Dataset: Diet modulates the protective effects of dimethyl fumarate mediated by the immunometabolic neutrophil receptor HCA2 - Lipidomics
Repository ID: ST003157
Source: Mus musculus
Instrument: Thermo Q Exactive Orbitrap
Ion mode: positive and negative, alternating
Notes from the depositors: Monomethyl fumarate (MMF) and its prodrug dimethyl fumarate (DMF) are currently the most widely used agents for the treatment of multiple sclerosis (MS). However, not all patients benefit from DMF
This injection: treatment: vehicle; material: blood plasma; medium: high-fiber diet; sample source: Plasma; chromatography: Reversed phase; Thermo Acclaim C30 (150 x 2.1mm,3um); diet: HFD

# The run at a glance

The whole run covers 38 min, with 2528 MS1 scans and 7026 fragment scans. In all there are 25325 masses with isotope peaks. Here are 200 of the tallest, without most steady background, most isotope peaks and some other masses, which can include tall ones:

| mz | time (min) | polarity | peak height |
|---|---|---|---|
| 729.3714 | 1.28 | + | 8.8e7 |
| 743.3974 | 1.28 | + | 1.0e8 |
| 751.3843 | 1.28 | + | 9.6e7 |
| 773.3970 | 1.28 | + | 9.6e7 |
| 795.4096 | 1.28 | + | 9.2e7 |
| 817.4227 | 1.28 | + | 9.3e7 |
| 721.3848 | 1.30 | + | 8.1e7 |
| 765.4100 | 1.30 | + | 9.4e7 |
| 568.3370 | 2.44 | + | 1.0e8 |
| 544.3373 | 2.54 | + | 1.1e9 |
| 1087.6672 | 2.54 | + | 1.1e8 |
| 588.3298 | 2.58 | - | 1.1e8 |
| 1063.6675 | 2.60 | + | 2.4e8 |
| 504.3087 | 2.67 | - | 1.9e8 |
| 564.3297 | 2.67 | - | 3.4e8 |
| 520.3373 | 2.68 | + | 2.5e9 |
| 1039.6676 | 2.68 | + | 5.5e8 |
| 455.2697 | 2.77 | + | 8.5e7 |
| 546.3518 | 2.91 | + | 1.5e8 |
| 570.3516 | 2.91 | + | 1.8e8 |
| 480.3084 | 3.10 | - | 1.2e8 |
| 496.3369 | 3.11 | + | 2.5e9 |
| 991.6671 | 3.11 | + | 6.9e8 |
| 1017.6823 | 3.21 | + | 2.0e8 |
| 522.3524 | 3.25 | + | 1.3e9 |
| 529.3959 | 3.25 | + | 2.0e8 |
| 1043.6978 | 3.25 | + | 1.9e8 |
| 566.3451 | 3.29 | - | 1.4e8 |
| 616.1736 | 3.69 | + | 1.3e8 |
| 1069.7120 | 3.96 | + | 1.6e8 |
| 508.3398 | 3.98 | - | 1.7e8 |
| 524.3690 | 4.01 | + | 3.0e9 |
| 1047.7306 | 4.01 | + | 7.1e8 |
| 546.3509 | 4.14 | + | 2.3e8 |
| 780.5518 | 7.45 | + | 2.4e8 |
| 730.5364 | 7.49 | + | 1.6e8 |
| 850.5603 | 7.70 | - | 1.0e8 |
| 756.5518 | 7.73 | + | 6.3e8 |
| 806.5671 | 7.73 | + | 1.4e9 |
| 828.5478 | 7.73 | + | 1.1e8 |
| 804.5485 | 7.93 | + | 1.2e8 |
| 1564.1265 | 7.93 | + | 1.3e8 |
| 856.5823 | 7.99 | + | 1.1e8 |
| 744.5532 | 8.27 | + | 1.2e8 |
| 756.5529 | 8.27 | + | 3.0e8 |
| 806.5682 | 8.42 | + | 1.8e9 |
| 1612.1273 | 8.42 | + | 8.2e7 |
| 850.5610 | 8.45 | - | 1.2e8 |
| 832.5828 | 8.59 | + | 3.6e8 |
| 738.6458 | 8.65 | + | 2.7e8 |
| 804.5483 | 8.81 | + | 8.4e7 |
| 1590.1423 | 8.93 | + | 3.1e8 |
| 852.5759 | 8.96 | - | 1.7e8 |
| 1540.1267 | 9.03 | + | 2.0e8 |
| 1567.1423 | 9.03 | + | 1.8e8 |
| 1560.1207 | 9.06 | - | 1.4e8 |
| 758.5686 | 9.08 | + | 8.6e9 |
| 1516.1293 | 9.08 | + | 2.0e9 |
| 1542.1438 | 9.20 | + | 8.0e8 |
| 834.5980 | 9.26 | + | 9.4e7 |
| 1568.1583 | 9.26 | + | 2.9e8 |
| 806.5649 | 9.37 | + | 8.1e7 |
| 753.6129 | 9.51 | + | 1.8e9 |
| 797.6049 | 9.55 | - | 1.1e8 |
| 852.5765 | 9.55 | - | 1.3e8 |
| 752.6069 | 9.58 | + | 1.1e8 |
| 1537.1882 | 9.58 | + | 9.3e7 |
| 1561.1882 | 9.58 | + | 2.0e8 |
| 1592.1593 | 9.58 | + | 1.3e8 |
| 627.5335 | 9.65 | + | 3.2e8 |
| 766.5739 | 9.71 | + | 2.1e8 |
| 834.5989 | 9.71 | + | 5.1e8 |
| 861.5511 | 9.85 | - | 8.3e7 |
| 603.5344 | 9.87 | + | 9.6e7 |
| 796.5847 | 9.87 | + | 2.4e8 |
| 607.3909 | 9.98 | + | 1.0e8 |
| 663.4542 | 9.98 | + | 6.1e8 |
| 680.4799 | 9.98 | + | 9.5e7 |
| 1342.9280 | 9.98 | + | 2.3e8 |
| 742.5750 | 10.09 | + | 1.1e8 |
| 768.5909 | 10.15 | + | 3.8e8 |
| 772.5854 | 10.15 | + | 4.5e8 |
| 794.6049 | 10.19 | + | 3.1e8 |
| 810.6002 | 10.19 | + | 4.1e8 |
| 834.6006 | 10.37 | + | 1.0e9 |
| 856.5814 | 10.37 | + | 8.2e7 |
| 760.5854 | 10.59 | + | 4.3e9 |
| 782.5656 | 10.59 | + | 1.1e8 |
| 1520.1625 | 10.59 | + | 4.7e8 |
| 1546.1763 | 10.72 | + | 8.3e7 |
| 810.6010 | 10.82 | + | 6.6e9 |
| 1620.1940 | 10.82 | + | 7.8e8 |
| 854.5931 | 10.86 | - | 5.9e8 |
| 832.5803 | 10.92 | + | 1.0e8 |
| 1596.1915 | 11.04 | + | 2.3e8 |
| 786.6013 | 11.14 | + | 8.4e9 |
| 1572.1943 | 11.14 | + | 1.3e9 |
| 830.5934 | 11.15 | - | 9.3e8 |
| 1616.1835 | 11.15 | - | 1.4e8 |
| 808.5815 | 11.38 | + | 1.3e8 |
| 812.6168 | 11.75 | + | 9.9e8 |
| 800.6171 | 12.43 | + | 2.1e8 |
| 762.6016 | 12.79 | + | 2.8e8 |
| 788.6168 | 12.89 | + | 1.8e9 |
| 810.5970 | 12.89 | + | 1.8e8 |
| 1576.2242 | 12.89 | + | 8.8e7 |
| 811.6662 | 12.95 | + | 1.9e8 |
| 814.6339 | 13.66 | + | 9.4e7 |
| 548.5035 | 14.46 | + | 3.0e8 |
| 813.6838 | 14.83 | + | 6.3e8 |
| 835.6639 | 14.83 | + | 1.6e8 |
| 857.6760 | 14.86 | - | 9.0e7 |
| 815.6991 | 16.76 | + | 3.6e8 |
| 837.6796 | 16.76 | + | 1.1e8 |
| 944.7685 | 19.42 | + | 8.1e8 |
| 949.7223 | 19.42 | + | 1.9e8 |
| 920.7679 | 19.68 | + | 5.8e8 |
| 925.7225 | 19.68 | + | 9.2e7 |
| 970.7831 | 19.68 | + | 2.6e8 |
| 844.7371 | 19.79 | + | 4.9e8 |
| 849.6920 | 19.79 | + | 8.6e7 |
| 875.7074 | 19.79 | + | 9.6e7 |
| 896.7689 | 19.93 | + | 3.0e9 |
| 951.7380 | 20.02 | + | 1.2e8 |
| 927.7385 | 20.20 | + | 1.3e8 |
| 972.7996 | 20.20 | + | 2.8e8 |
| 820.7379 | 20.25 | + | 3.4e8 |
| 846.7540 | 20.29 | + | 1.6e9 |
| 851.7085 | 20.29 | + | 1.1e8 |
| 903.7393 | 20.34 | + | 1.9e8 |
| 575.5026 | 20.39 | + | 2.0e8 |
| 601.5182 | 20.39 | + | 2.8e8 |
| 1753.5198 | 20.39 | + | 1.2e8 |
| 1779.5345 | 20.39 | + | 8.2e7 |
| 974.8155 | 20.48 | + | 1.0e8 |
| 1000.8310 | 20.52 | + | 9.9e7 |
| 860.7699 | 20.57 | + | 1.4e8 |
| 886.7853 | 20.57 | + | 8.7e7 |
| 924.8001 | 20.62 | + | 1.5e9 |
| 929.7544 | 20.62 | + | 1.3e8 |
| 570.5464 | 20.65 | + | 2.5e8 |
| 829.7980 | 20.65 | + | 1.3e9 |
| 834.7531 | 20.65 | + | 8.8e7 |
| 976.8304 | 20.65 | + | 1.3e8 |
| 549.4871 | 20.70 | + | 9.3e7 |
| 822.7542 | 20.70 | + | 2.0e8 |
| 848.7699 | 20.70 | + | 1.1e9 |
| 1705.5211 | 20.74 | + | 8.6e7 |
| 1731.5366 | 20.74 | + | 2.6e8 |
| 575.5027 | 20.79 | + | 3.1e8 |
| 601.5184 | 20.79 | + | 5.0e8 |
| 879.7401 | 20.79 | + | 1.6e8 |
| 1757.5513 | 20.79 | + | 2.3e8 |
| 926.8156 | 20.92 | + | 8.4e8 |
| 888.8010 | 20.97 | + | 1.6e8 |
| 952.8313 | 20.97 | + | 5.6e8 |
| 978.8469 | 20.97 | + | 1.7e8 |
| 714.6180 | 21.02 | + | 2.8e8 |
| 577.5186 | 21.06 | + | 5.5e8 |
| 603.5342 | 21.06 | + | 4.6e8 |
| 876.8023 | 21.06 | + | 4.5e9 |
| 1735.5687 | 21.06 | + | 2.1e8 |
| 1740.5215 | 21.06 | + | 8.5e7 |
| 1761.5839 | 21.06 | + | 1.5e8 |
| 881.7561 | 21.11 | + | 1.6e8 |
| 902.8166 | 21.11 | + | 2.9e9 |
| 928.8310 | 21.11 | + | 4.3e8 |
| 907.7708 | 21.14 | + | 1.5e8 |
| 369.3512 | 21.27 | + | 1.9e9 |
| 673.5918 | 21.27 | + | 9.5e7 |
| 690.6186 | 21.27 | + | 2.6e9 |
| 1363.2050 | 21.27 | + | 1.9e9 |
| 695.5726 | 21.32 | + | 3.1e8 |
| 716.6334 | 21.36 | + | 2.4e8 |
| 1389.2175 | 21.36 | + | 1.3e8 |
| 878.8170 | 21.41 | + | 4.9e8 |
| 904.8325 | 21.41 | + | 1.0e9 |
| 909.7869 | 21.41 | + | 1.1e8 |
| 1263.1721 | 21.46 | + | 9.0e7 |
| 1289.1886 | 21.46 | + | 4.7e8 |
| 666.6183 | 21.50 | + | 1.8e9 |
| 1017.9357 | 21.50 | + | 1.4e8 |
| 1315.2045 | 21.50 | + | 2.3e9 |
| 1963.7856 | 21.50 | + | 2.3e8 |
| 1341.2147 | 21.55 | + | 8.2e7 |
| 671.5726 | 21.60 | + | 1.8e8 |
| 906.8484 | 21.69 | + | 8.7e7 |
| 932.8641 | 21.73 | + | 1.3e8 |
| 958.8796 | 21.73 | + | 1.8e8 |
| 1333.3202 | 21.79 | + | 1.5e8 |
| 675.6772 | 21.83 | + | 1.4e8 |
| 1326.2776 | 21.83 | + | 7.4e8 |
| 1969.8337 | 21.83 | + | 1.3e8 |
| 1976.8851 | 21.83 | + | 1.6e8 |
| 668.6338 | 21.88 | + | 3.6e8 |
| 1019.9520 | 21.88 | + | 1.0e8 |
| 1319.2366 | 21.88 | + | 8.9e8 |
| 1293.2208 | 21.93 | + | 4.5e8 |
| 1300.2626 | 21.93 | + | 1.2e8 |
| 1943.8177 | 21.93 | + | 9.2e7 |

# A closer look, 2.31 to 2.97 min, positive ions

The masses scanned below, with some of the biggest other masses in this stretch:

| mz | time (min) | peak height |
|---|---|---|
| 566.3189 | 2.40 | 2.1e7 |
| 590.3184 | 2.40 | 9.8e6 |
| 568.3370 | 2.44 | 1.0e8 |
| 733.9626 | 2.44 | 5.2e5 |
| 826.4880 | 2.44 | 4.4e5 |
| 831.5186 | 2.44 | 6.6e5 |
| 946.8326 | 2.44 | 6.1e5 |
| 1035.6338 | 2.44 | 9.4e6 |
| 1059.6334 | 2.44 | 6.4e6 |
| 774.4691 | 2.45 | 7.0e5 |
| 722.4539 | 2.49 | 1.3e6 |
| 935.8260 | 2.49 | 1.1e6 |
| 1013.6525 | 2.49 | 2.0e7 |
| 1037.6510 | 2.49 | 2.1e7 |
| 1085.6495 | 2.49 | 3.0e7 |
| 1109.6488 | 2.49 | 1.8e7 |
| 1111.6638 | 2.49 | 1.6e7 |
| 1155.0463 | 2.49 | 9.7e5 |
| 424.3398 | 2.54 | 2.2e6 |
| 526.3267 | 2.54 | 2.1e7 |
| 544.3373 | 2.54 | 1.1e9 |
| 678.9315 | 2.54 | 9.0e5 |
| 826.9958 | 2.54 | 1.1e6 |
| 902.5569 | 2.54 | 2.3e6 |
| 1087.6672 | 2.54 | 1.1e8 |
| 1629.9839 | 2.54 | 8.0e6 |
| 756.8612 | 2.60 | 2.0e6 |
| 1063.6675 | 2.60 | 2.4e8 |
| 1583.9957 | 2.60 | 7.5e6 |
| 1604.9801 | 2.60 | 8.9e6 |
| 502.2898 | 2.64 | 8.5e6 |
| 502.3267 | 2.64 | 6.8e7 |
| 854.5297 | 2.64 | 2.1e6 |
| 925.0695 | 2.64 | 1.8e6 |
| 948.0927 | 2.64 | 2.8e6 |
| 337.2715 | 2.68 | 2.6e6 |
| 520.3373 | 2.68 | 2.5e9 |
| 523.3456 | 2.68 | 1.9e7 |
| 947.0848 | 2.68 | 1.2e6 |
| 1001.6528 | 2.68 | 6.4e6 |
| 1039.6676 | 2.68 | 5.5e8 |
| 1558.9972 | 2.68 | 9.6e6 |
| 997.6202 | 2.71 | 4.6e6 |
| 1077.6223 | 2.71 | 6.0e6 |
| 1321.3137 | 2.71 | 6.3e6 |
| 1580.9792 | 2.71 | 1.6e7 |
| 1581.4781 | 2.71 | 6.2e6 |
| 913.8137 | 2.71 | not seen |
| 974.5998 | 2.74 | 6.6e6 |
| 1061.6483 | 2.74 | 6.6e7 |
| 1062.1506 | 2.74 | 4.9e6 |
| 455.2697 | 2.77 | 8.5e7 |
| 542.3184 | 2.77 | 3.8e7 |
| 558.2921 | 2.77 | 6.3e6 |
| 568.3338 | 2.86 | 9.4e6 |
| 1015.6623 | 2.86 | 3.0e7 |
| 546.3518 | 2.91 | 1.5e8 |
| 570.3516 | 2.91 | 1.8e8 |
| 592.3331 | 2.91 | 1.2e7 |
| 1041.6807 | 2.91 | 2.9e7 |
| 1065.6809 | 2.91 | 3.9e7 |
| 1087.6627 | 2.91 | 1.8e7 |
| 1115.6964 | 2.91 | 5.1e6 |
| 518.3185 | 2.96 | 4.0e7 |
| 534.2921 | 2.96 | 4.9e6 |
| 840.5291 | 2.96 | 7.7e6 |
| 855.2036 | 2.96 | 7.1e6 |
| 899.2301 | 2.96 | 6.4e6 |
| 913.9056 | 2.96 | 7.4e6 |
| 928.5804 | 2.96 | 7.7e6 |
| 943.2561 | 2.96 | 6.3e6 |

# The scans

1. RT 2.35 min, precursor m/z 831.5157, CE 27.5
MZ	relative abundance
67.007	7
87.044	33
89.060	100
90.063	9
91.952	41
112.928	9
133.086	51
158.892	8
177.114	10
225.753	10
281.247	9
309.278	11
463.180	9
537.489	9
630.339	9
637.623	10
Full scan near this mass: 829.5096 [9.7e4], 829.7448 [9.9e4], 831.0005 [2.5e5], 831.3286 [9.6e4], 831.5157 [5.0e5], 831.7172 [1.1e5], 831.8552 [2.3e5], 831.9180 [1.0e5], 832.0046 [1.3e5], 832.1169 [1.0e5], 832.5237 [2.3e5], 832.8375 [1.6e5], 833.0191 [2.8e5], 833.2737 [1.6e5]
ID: Low-mass fragments fit 89.060 C4H9O2+, 87.044 C4H7O2+. Commonly read as 89.060 (polyethylene glycol unit), though other structures fit. The spectrum may be mixed.

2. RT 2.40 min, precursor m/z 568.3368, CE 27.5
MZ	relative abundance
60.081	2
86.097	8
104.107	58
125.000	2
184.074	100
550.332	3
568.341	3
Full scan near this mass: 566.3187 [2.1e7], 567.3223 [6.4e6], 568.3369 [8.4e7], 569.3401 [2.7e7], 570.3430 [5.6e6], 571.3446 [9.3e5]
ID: Level 3: LPC 22:6 | C30H50NO7P | [M+H]+.
Fragment ions: 86.097: C5H12N+ | 104.107: C5H14NO+ | 184.074: C5H15NO4P+ | 568.341: precursor

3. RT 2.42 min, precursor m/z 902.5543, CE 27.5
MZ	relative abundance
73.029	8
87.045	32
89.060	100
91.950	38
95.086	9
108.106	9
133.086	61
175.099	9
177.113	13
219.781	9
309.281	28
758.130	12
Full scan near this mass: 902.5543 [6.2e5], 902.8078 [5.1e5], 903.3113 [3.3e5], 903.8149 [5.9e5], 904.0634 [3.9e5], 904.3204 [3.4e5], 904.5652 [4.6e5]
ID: Low-mass fragments fit 95.086 C7H11+, 89.060 C4H9O2+, 87.045 C4H7O2+, 73.029 C3H5O2+. Commonly read as 89.060 (polyethylene glycol unit), though other structures fit.

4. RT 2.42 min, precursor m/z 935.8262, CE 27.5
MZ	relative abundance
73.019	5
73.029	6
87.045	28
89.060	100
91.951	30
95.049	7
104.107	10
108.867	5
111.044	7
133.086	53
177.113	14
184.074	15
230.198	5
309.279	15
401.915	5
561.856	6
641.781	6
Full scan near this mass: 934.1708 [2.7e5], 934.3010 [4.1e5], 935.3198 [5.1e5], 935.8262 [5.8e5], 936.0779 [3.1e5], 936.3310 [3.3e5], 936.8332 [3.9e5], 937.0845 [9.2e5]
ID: Low-mass fragments fit 104.107 C5H14NO+, 89.060 C4H9O2+, 87.045 C4H7O2+, 73.029 C3H5O2+. Commonly read as 89.060 (polyethylene glycol unit), though other structures fit.

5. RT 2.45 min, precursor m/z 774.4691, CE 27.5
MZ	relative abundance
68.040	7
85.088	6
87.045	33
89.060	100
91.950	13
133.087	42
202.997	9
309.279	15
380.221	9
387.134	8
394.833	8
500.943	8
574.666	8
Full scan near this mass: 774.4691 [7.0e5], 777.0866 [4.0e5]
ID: Low-mass fragments fit 89.060 C4H9O2+, 87.045 C4H7O2+. Commonly read as 89.060 (polyethylene glycol unit), though other structures fit.

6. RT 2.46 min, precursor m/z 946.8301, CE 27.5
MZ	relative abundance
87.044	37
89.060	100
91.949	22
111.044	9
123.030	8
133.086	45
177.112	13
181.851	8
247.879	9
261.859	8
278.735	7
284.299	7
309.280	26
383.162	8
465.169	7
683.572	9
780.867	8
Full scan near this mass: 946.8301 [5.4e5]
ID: Low-mass fragments fit 89.060 C4H9O2+, 87.044 C4H7O2+. Commonly read as 89.060 (polyethylene glycol unit), though other structures fit.

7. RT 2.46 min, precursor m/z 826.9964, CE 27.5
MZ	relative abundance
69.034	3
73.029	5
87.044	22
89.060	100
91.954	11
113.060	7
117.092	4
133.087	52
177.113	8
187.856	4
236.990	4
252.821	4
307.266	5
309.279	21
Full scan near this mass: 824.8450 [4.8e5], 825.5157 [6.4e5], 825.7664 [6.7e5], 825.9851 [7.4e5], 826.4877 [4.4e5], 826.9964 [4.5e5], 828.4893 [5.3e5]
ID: Low-mass fragments fit 89.060 C4H9O2+, 87.044 C4H7O2+, 73.029 C3H5O2+. Commonly read as 89.060 (polyethylene glycol unit), though other structures fit.

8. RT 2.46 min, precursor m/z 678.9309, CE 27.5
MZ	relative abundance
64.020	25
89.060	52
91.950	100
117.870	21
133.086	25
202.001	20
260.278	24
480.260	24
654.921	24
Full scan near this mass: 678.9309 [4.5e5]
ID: Low-mass fragments fit 89.060 C4H9O2+, 64.020 C4H2N+. Commonly read as 89.060 (polyethylene glycol unit), though other structures fit.

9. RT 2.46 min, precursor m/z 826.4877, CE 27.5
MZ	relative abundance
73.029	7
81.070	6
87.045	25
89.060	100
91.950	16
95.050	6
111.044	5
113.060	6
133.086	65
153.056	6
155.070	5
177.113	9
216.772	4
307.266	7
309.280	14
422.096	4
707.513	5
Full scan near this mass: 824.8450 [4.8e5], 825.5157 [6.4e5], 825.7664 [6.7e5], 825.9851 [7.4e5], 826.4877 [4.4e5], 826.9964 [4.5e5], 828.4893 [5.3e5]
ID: Low-mass fragments fit 89.060 C4H9O2+, 87.045 C4H7O2+, 81.070 C6H9+, 73.029 C3H5O2+. Commonly read as 89.060 (polyethylene glycol unit), though other structures fit.

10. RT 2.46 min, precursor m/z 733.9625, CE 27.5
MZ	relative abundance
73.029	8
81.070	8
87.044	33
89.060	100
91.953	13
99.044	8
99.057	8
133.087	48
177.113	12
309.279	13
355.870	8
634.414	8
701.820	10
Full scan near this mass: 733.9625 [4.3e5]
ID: Low-mass fragments fit 99.057 C4H7N2O+, 89.060 C4H9O2+, 87.044 C4H7O2+, 81.070 C6H9+, 73.029 C3H5O2+. Commonly read as 89.060 (polyethylene glycol unit), though other structures fit.

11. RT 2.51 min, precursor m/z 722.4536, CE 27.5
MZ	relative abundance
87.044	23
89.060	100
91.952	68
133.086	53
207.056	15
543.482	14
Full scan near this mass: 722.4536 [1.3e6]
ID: Low-mass fragments fit 89.060 C4H9O2+, 87.044 C4H7O2+. Commonly read as 89.060 (polyethylene glycol unit), though other structures fit.

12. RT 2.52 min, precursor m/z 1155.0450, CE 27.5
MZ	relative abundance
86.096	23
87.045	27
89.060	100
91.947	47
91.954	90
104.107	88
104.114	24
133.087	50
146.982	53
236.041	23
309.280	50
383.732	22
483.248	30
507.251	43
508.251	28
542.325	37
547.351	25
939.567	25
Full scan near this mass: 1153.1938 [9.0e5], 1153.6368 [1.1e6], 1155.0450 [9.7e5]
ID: Low-mass fragments fit 104.107 C5H14NO+, 89.060 C4H9O2+, 87.045 C4H7O2+, 86.096 C5H12N+. Commonly read as 104.107 (choline), 89.060 (polyethylene glycol unit), 86.096 (leucine or isoleucine immonium), though other structures fit.

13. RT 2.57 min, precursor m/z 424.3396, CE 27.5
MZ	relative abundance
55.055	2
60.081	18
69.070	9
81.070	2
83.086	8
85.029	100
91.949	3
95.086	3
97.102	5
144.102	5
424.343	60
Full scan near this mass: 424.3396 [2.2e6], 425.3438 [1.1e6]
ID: Composition C25H46NO4+; not identified further. Likely class: Fatty Acyls.
Fragment ions: 60.081: C3H10N+ | 69.070: C5H9+ | 83.086: C6H11+ | 85.029: C4H5O2+ | 97.102: C7H13+ | 144.102: C7H14NO2+ | 424.343: precursor

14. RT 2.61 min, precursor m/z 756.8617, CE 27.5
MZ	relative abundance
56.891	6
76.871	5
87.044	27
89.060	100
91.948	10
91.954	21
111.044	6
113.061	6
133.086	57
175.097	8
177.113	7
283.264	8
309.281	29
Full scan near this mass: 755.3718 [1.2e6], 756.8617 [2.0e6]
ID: Low-mass fragments fit 89.060 C4H9O2+, 87.044 C4H7O2+. Commonly read as 89.060 (polyethylene glycol unit), though other structures fit.

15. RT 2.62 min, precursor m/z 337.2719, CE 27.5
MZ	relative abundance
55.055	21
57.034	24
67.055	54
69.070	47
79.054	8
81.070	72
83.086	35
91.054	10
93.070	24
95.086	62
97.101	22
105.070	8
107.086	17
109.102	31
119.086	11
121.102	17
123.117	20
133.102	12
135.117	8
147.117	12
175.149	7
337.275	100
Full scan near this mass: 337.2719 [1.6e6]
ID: [M+H-H2O]+ of MG 18:2, C21H38O4.
Fragment ions: 55.055: C4H7+ | 57.034: C3H5O+ | 67.055: C5H7+ | 69.070: C5H9+ | 79.054: C6H7+ | 81.070: C6H9+ | 83.086: C6H11+ | 91.054: C7H7+ | 93.070: C7H9+ | 95.086: C7H11+ | 97.101: C7H13+ | 105.070: C8H9+ | 107.086: C8H11+ | 109.102: C8H13+ | 119.086: C9H11+ | 121.102: C9H13+ | 123.117: C9H15+ | 133.102: C10H13+ | 135.117: C10H15+ | 147.117: C11H15+ loss of C10H22O3 | 175.149: C13H19+ loss of C8H18O3 | 337.275: precursor

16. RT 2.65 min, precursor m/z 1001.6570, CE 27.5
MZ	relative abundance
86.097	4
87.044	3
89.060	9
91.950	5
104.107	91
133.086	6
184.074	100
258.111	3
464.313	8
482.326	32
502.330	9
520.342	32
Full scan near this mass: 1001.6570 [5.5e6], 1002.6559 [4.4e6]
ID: Low-mass fragments fit 104.107 C5H14NO+, 89.060 C4H9O2+. Commonly read as 104.107 (choline), though other structures fit.

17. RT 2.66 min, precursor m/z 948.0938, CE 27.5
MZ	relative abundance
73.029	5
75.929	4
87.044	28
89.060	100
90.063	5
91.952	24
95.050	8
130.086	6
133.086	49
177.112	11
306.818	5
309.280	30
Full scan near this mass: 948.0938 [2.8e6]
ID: Low-mass fragments fit 89.060 C4H9O2+, 87.044 C4H7O2+, 73.029 C3H5O2+. Commonly read as 89.060 (polyethylene glycol unit), though other structures fit.

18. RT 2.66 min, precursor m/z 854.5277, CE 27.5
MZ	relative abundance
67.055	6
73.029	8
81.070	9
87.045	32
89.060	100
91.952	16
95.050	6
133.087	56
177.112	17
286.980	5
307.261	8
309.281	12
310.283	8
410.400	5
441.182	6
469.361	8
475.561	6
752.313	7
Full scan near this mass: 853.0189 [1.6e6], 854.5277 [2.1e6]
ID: Low-mass fragments fit 89.060 C4H9O2+, 87.045 C4H7O2+, 81.070 C6H9+, 73.029 C3H5O2+, 67.055 C5H7+. Commonly read as 89.060 (polyethylene glycol unit), though other structures fit.

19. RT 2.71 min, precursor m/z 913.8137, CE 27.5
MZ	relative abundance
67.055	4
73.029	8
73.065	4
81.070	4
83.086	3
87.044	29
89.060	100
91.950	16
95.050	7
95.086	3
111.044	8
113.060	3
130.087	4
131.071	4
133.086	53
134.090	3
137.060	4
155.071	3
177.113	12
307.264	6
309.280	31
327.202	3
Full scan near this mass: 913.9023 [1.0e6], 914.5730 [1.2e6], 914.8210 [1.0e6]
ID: Low-mass fragments fit 89.060 C4H9O2+, 87.044 C4H7O2+, 73.029 C3H5O2+. Commonly read as 89.060 (polyethylene glycol unit), though other structures fit.

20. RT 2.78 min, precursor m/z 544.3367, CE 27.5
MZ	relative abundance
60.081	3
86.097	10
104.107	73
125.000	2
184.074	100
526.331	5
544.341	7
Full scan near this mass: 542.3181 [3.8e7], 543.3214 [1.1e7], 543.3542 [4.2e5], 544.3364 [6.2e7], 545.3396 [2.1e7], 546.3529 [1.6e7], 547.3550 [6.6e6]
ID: lysophosphatidylcholine; LPC 20:4; C28H50NO7P; [M+H]+.
Fragment ions: 86.097: C5H12N+ | 104.107: C5H14NO+ | 184.074: C5H15NO4P+ | 526.331: C28H49NO6P+ loss of H2O | 544.341: precursor

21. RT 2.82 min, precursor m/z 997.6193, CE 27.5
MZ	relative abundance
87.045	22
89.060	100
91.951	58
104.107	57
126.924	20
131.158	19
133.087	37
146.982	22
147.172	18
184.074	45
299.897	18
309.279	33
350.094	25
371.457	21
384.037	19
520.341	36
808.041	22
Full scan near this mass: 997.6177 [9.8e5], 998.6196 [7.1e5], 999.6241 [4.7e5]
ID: Low-mass fragments fit 104.107 C5H14NO+, 89.060 C4H9O2+, 87.045 C4H7O2+. Commonly read as 104.107 (choline), 89.060 (polyethylene glycol unit), though other structures fit.

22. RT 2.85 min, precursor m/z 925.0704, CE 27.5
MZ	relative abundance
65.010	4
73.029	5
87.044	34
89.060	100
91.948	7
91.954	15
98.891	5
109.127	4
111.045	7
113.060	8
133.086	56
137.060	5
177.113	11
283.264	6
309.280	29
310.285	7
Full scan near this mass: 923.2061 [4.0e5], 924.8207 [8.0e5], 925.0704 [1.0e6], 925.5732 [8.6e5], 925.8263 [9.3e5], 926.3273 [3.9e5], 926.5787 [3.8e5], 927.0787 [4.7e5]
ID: Low-mass fragments fit 89.060 C4H9O2+, 87.044 C4H7O2+. Commonly read as 89.060 (polyethylene glycol unit), though other structures fit.

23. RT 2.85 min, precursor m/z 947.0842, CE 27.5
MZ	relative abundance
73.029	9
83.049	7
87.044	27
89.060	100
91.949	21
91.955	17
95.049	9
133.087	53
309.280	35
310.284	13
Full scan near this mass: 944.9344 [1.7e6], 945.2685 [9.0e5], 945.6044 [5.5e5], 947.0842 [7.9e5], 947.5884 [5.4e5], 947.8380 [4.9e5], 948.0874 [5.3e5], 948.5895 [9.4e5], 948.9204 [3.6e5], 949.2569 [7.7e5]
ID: Low-mass fragments fit 89.060 C4H9O2+, 87.044 C4H7O2+, 73.029 C3H5O2+. Commonly read as 89.060 (polyethylene glycol unit), though other structures fit.

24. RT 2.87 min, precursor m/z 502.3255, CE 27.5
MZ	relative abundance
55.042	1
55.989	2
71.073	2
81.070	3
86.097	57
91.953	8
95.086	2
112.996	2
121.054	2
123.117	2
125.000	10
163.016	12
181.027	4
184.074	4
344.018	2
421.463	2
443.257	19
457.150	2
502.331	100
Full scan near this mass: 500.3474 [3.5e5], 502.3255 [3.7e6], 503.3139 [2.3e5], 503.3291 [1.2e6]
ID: Ion C26H49NO6P+, likely [M+H]+ of C26H48NO6P; structure open. Likely class: Glycerophospholipids.
Fragment ions: 81.070: C6H9+ | 86.097: C5H12N+ | 125.000: C2H6O4P+ | 163.016: C5H8O4P+ | 181.027: C5H10O5P+ | 184.074: C5H15NO4P+ | 443.257: C23H40O6P+ loss of C3H9N | 502.331: precursor

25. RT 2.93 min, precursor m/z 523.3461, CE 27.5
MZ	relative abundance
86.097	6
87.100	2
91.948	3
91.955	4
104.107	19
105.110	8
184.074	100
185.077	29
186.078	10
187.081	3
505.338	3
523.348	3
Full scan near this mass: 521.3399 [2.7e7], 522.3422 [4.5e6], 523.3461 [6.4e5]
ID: Low-mass fragments fit 104.107 C5H14NO+, 86.097 C5H12N+. Commonly read as 104.107 (choline), though other structures fit.

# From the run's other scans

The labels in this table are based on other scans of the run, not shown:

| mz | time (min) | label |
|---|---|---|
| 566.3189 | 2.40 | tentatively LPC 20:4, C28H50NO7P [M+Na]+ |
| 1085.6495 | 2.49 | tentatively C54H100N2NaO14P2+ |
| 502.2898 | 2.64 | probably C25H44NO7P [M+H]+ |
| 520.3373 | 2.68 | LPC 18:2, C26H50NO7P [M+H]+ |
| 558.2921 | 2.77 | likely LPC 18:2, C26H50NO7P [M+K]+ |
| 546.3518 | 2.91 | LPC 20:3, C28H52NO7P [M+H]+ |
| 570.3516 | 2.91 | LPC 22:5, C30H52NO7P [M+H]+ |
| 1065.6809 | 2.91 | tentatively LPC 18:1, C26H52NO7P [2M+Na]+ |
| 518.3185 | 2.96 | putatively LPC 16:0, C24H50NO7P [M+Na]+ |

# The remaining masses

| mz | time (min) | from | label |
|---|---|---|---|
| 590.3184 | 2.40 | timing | probably [M+Na]+ of the molecule that gives 568.3370 (LPC 22:6) |
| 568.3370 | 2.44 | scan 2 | LPC 22:6, C30H50NO7P [M+H]+ |
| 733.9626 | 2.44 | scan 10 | not assigned |
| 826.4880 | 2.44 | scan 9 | not assigned |
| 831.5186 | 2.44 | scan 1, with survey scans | probably an isotope peak of 831.1843 |
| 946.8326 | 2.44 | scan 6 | not assigned |
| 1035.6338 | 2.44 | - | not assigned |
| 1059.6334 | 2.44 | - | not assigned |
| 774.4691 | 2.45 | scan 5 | not assigned |
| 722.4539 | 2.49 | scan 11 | not assigned |
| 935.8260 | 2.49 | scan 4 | not assigned |
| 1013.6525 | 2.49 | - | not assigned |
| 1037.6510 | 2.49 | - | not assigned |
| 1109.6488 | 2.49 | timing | probably [2M+Na]+ of the molecule that gives 544.3373 (LPC 20:4) |
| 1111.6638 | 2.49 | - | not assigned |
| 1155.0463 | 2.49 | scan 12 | not assigned |
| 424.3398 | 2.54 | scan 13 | C25H46NO4+ |
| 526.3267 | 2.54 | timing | probably [M+H-H2O]+ of the molecule that gives 544.3373 (LPC 20:4) |
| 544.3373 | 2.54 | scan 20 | LPC 20:4, C28H50NO7P [M+H]+ |
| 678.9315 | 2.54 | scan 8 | not assigned |
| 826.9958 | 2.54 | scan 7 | not assigned |
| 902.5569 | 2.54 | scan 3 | not assigned |
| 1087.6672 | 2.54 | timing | probably [2M+H]+ of the molecule that gives 544.3373 (LPC 20:4) |
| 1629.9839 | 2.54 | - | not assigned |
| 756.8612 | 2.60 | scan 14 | not assigned |
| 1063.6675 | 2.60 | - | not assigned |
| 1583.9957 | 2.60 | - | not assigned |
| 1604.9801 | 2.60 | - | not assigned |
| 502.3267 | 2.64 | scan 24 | probably C26H48NO6P [M+H]+ |
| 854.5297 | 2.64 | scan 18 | not assigned |
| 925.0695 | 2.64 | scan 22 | not assigned |
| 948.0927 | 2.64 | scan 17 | not assigned |
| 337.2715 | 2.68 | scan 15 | MG 18:2, C21H38O4 [M+H-H2O]+ |
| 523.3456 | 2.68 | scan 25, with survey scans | probably an isotope peak of 520.3373 |
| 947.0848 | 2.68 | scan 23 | not assigned |
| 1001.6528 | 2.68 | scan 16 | not assigned |
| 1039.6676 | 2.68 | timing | probably [2M+H]+ of the molecule that gives 520.3373 (LPC 18:2) |
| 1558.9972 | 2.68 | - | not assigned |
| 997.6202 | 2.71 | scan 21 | not assigned |
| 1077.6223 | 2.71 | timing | probably [2M+K]+ of the molecule that gives 520.3373 (LPC 18:2) |
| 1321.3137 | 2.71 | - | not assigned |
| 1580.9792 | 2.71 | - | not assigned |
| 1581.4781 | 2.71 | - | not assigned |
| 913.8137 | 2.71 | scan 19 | not assigned |
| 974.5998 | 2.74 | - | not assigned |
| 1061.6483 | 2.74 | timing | probably [2M+Na]+ of the molecule that gives 520.3373 (LPC 18:2) |
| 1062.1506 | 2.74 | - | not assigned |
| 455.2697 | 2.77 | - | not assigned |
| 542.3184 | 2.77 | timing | probably [M+Na]+ of the molecule that gives 558.2921 (likely LPC 18:2) |
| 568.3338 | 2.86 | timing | probably [M+Na]+ of the molecule that gives 546.3518 (LPC 20:3) |
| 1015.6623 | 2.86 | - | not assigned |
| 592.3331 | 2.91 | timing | probably [M+Na]+ of the molecule that gives 570.3516 (LPC 22:5) |
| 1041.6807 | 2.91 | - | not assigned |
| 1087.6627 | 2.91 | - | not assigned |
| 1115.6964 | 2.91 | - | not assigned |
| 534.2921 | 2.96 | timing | probably [M+K]+ of the molecule that gives 518.3185 (putatively LPC 16:0) |
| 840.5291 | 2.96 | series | likely an ethoxylated polymer, in a series with steps of C2H4O |
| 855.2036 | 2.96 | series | likely an ethoxylated polymer, in a series with steps of C2H4O |
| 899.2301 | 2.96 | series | likely an ethoxylated polymer, in a series with steps of C2H4O |
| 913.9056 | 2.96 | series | likely an ethoxylated polymer, in a series with steps of C2H4O |
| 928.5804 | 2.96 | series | likely an ethoxylated polymer, in a series with steps of C2H4O |
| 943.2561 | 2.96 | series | likely an ethoxylated polymer, in a series with steps of C2H4O |

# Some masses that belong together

- At 2.44 min, 2 masses probably come from one molecule, LPC 22:6 (C30H50NO7P): 568.3370 [M+H]+ and 590.3184 [M+Na]+.
- At 2.54 min, 4 masses probably come from one molecule, LPC 20:4 (C28H50NO7P): 544.3373 [M+H]+, 526.3267 [M+H-H2O]+, 1087.6672 [2M+H]+ and 1109.6488 [2M+Na]+.
- At 2.68 min, 4 masses probably come from one molecule, LPC 18:2 (C26H50NO7P): 520.3373 [M+H]+, 1039.6676 [2M+H]+, 1061.6483 [2M+Na]+ and 1077.6223 [2M+K]+.
- At 2.77 min, 2 masses probably come from one molecule, likely LPC 18:2 (C26H50NO7P): 558.2921 [M+K]+ and 542.3184 [M+Na]+.
- At 2.91 min, 2 masses probably come from one molecule, LPC 22:5 (C30H52NO7P): 570.3516 [M+H]+ and 592.3331 [M+Na]+.
- At 2.91 min, 2 masses probably come from one molecule, LPC 20:3 (C28H52NO7P): 546.3518 [M+H]+ and 568.3338 [M+Na]+.
- At 2.96 min, 2 masses probably come from one molecule, putatively LPC 16:0 (C24H50NO7P): 518.3185 [M+Na]+ and 534.2921 [M+K]+.